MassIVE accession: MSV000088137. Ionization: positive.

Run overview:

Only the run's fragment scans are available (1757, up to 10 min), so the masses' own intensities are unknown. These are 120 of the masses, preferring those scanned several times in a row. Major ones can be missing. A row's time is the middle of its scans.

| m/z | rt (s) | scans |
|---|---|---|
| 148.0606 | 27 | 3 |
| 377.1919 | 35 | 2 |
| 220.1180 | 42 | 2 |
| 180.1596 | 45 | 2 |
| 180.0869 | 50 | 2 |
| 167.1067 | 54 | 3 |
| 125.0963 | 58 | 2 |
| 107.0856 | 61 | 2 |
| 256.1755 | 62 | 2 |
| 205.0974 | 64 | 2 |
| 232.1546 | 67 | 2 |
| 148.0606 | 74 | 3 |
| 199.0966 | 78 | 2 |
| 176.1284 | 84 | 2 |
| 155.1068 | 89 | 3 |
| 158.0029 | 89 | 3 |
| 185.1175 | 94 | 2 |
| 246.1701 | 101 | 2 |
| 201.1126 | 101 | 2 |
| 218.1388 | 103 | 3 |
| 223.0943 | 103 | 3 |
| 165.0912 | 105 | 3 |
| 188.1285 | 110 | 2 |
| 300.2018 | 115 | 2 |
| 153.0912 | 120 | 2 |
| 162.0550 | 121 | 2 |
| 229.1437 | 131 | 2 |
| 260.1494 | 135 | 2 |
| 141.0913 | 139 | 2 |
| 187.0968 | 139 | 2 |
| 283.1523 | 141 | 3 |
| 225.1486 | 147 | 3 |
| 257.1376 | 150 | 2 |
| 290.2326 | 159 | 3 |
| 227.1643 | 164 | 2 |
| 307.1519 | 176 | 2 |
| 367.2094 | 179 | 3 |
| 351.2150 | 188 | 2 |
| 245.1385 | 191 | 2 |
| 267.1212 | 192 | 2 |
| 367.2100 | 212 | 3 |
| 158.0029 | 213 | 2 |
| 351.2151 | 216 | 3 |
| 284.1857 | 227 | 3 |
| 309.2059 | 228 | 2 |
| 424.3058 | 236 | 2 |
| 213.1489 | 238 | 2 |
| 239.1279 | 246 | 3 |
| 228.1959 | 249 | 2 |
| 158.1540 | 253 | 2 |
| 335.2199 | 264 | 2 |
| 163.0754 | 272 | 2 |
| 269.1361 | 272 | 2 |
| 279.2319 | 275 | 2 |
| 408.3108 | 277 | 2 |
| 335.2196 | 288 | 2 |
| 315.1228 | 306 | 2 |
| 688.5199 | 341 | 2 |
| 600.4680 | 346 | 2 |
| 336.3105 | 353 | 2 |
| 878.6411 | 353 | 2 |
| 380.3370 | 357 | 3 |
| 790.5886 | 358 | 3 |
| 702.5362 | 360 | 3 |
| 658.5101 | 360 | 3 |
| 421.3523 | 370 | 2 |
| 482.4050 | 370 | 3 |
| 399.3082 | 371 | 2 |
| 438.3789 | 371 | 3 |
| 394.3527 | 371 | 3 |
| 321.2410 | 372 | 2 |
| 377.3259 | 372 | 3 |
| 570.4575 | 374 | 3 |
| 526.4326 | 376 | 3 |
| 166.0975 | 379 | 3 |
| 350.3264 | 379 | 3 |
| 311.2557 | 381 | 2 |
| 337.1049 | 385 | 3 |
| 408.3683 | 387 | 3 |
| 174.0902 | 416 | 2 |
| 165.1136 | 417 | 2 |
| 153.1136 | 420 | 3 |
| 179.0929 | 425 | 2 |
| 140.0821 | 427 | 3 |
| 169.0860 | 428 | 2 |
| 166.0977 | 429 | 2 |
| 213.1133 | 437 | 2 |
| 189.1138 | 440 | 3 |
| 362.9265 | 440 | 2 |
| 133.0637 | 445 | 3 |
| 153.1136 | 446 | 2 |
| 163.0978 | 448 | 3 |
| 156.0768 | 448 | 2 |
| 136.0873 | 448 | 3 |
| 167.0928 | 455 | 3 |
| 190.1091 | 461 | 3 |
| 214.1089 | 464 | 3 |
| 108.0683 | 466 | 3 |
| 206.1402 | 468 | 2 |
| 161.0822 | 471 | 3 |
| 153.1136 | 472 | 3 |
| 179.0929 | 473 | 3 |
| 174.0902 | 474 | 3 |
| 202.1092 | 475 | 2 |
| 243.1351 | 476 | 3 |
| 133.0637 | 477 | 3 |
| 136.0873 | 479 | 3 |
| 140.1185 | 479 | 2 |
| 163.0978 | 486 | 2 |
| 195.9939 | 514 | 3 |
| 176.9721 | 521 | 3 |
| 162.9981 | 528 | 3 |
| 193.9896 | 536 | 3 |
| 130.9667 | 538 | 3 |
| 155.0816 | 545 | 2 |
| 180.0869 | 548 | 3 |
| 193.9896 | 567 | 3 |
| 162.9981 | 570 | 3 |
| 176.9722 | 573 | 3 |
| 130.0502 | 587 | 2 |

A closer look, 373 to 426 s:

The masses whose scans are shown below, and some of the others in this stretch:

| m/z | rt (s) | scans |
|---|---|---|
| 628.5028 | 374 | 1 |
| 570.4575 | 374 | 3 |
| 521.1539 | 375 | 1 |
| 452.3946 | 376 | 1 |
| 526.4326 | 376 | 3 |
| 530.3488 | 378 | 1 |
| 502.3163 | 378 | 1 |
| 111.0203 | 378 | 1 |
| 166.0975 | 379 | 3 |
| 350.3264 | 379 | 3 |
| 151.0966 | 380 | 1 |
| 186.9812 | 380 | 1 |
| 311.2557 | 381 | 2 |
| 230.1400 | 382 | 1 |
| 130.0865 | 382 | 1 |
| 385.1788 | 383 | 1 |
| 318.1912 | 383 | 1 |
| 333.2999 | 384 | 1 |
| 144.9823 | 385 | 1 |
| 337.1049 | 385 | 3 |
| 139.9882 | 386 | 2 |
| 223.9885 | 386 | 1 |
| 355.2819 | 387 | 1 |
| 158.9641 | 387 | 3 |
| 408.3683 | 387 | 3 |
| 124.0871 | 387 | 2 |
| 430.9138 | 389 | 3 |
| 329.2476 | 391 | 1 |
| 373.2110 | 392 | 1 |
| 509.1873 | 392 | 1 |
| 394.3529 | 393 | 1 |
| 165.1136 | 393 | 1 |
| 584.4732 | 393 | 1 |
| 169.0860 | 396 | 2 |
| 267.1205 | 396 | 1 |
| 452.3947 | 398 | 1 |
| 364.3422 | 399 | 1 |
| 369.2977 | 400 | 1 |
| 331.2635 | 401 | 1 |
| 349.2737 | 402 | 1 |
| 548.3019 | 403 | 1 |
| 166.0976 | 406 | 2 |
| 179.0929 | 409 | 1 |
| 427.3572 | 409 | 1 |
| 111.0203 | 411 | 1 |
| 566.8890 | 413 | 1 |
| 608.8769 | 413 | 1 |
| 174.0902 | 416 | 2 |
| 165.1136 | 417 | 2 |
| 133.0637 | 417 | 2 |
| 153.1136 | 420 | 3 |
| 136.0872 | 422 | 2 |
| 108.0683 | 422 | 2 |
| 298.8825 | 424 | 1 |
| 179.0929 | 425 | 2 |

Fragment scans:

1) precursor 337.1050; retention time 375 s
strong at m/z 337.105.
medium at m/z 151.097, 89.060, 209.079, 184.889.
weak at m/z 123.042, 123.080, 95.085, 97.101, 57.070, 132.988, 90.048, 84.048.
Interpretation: Ion formula probably C18H18NaO5+. A better scan would help confirm this.

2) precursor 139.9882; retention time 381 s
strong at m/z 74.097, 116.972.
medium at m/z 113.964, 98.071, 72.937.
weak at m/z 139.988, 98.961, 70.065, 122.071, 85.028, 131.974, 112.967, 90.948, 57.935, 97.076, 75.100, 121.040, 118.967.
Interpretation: Likely inorganic or metal-containing ion. A better scan would help confirm this. (p = 0.78)

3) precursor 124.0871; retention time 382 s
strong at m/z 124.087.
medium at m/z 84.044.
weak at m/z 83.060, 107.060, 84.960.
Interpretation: Ion formula probably C6H10N3+.

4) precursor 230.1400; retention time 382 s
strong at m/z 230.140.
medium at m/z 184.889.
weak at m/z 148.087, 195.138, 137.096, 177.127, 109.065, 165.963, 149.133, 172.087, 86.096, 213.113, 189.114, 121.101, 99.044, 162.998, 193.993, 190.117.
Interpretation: Ion formula probably C12H16N5+. The call may need more than this one scan.

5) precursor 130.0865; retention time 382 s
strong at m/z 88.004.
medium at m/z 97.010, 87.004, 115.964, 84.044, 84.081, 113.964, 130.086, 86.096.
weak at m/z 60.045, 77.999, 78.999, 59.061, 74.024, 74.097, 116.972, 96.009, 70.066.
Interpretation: Ion formula probably C6H12NO2+. Much of the strong signal is not assigned to this ion.

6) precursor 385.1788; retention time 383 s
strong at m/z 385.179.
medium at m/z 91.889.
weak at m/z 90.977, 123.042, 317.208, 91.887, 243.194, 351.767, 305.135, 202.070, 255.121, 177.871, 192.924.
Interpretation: Ion formula probably C21H30KO4+. A better scan would help confirm this.

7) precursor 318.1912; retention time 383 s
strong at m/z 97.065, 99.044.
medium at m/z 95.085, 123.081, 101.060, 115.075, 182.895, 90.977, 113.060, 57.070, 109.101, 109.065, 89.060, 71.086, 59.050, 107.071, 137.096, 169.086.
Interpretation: Ion formula probably C15H28NO6+. (p = 0.88).
Fragment ions:
57.070 C4H9+
59.050 C3H7O+
71.086 C5H11+
89.060 C4H9O2+
95.085 C7H11+
97.065 C6H9O+
99.044 C5H7O2+
101.060 C5H9O2+
107.071 C4H11O3+
109.065 C7H9O+
109.101 C8H13+
113.060 C6H9O2+
115.075 C6H11O2+
123.081 C8H11O+
137.096 C9H13O+
169.086 C9H13O3+

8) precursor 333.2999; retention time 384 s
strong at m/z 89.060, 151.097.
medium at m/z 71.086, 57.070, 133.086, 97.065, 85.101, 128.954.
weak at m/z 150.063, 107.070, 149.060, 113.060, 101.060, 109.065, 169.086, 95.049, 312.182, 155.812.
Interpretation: Tentatively 2-[2-(2-tridecoxyethoxy)ethoxy]ethanol, CCCCCCCCCCCCCOCCOCCOCCO or a related isomer (C19H40O4, [M+H]+). (p = 0.64).
Fragment ions:
57.070 C4H9+
71.086 C5H11+
85.101 C6H13+
95.049 C6H7O+
97.065 C6H9O+
101.060 C5H9O2+
107.070 C4H11O3+
109.065 C7H9O+
113.060 C6H9O2+
151.097 C6H15O4+

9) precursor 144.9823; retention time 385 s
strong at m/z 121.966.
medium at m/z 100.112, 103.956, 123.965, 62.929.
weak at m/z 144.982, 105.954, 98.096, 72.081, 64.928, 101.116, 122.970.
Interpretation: Likely inorganic or metal-containing ion. (p = 0.80)

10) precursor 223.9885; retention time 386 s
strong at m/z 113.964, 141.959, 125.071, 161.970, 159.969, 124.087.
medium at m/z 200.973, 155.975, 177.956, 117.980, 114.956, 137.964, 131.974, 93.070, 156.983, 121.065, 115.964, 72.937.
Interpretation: Likely inorganic or metal-containing ion. (p = 0.80)

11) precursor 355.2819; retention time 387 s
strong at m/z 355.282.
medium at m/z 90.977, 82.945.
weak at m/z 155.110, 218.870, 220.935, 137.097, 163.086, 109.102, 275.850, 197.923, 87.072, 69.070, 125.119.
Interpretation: Comes out with scan 8, and together they fit one molecule, C19H40O4, as [M+H]+ there and [M+Na]+ here. That would make the ion C19H40NaO4+.

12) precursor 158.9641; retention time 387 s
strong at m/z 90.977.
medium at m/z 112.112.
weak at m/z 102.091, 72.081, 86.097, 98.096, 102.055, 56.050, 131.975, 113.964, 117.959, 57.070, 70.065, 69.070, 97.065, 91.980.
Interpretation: Unassigned.

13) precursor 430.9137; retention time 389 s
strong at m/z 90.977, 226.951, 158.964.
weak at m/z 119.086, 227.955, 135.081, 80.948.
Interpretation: Likely salt cluster ion. (p = 0.84)

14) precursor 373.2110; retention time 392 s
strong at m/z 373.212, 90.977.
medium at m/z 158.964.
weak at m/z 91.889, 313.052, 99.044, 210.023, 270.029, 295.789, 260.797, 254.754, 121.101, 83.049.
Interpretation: Small ions: 121.101 C9H13+, 99.044 C5H7O2+, 83.049 C5H7O+.

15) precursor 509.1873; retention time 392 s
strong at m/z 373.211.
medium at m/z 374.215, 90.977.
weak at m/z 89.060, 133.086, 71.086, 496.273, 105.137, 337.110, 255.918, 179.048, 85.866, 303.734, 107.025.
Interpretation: Small ions: 133.086 C6H13O3+, 89.060 C4H9O2+.

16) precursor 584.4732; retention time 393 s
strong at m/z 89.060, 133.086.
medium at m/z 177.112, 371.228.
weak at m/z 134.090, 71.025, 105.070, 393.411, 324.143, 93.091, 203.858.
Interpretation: Tentatively CCCCCCCCCCCCCCOCCOCCOCCOCCOCCOCCOCCOCCO or a related isomer (C30H62O9, [M+NH4]+). (p = 0.60).
Fragment ions:
89.060 C4H9O2+
133.086 C6H13O3+
177.112 C8H17O4+
371.228 C16H35O9+

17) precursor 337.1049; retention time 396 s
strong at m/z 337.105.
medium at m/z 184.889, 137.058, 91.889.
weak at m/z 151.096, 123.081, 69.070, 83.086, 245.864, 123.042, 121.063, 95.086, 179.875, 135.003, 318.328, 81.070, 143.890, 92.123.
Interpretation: Ion formula probably C18H18NaO5+. A better scan would help confirm this.

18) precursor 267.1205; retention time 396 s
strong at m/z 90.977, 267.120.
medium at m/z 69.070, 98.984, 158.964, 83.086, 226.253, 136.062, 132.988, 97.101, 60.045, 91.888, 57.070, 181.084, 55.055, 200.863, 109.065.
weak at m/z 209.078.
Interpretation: Small ions: 136.062 C5H6N5+, 109.065 C7H9O+, 97.101 C7H13+, 83.086 C6H11+, 69.070 C5H9+, 60.045 C2H6NO+, 57.070 C4H9+, 55.055 C4H7+. Often a marker: 136.062 (protonated adenine); isomers are possible.

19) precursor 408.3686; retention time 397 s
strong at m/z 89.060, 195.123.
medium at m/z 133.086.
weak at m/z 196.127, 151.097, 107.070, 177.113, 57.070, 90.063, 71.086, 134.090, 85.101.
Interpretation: Tentatively 2-[2-[2-(2-tetradecoxyethoxy)ethoxy]ethoxy]ethanol, CCCCCCCCCCCCCCOCCOCCOCCOCCO or a related isomer (C22H46O5, [M+NH4]+). (p = 0.64).
Fragment ions:
57.070 C4H9+
107.070 C4H11O3+
151.097 C6H15O4+
195.123 C8H19O5+

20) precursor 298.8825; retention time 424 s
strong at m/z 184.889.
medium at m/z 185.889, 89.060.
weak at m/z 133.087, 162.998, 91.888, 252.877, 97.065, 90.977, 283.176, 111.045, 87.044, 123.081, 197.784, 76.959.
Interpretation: Likely inorganic or metal-containing ion. (p = 0.80)

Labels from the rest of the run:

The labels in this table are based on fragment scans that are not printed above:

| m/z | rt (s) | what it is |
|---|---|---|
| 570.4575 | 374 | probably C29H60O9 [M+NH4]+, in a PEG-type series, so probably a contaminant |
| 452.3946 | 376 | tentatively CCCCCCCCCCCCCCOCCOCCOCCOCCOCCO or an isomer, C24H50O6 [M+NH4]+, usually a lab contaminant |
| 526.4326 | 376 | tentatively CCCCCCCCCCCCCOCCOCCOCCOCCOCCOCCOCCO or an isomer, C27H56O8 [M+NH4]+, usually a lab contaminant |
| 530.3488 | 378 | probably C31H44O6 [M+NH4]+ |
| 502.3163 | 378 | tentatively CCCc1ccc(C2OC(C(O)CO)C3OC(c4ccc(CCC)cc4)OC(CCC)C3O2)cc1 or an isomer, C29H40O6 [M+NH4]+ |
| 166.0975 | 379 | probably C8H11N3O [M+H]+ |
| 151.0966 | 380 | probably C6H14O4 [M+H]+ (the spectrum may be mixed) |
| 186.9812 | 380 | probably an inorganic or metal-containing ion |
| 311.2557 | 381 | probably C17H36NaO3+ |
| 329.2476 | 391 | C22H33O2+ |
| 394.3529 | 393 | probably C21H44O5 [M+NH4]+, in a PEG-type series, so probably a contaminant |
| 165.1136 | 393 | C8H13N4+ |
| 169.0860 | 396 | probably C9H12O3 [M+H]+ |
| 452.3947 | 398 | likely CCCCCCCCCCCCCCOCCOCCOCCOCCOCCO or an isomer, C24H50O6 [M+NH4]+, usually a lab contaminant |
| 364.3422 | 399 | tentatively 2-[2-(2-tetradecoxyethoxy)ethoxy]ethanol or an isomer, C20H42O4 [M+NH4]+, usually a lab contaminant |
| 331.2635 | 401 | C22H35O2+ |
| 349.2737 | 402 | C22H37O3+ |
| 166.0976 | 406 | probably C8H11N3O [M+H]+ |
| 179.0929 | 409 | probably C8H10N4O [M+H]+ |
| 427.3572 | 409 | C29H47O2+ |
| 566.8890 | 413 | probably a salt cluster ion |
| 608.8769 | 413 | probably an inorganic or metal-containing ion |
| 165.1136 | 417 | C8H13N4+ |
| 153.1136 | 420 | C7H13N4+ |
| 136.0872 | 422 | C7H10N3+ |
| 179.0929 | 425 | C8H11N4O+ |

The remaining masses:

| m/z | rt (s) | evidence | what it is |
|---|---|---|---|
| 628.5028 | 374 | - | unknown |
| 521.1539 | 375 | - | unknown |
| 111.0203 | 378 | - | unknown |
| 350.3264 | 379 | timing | probably [M+NH4]+ of the molecule that gives 333.2999 (tentatively 2-[2-(2-tridecoxyethoxy)ethoxy]ethanol or an isomer), usually a lab contaminant |
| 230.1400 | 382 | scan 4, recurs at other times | tentatively C12H16N5+ (perhaps background, or a peak's tail) |
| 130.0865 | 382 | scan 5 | tentatively C6H12NO2+ (the spectrum may be mixed) |
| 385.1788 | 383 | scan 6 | tentatively C21H30KO4+ |
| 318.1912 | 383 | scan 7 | tentatively C15H28NO6+ |
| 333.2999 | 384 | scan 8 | tentatively 2-[2-(2-tridecoxyethoxy)ethoxy]ethanol or an isomer, C19H40O4 [M+H]+, usually a lab contaminant |
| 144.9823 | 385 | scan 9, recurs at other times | probably an inorganic or metal-containing ion (perhaps background, or a peak's tail) |
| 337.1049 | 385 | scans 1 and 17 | tentatively C18H18NaO5+ |
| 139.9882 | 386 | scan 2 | probably an inorganic or metal-containing ion |
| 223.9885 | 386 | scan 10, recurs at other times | probably an inorganic or metal-containing ion (perhaps background, or a peak's tail) |
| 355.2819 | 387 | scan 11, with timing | probably [M+Na]+ of the molecule that gives 333.2999 (tentatively 2-[2-(2-tridecoxyethoxy)ethoxy]ethanol or an isomer), usually a lab contaminant |
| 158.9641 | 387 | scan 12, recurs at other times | unknown (perhaps background, or a peak's tail) |
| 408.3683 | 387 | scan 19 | tentatively 2-[2-[2-(2-tetradecoxyethoxy)ethoxy]ethoxy]ethanol or an isomer, C22H46O5 [M+NH4]+, usually a lab contaminant |
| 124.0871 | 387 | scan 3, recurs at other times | tentatively C6H10N3+ (perhaps background, or a peak's tail) |
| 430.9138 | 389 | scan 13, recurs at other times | probably a salt cluster ion (perhaps background, or a peak's tail) |
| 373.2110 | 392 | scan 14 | unknown |
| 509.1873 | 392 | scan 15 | unknown |
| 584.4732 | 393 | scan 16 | tentatively CCCCCCCCCCCCCCOCCOCCOCCOCCOCCOCCOCCOCCO or an isomer, C30H62O9 [M+NH4]+, usually a lab contaminant |
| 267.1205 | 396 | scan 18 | unknown |
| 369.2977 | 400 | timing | probably [M+Na]+ of the molecule that gives 364.3422 (tentatively 2-[2-(2-tetradecoxyethoxy)ethoxy]ethanol or an isomer), usually a lab contaminant |
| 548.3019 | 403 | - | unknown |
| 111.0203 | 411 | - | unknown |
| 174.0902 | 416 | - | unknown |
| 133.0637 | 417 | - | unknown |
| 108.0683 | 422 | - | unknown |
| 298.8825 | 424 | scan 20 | probably an inorganic or metal-containing ion |

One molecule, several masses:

- At 384 s, 3 masses probably come from one molecule, tentatively 2-[2-(2-tridecoxyethoxy)ethoxy]ethanol or an isomer (C19H40O4), usually a lab contaminant: 333.2999 [M+H]+, 355.2819 [M+Na]+ and 350.3264 [M+NH4]+.
- At 399 s, 2 masses probably come from one molecule, tentatively 2-[2-(2-tetradecoxyethoxy)ethoxy]ethanol or an isomer (C20H42O4), usually a lab contaminant: 364.3422 [M+NH4]+ and 369.2977 [M+Na]+.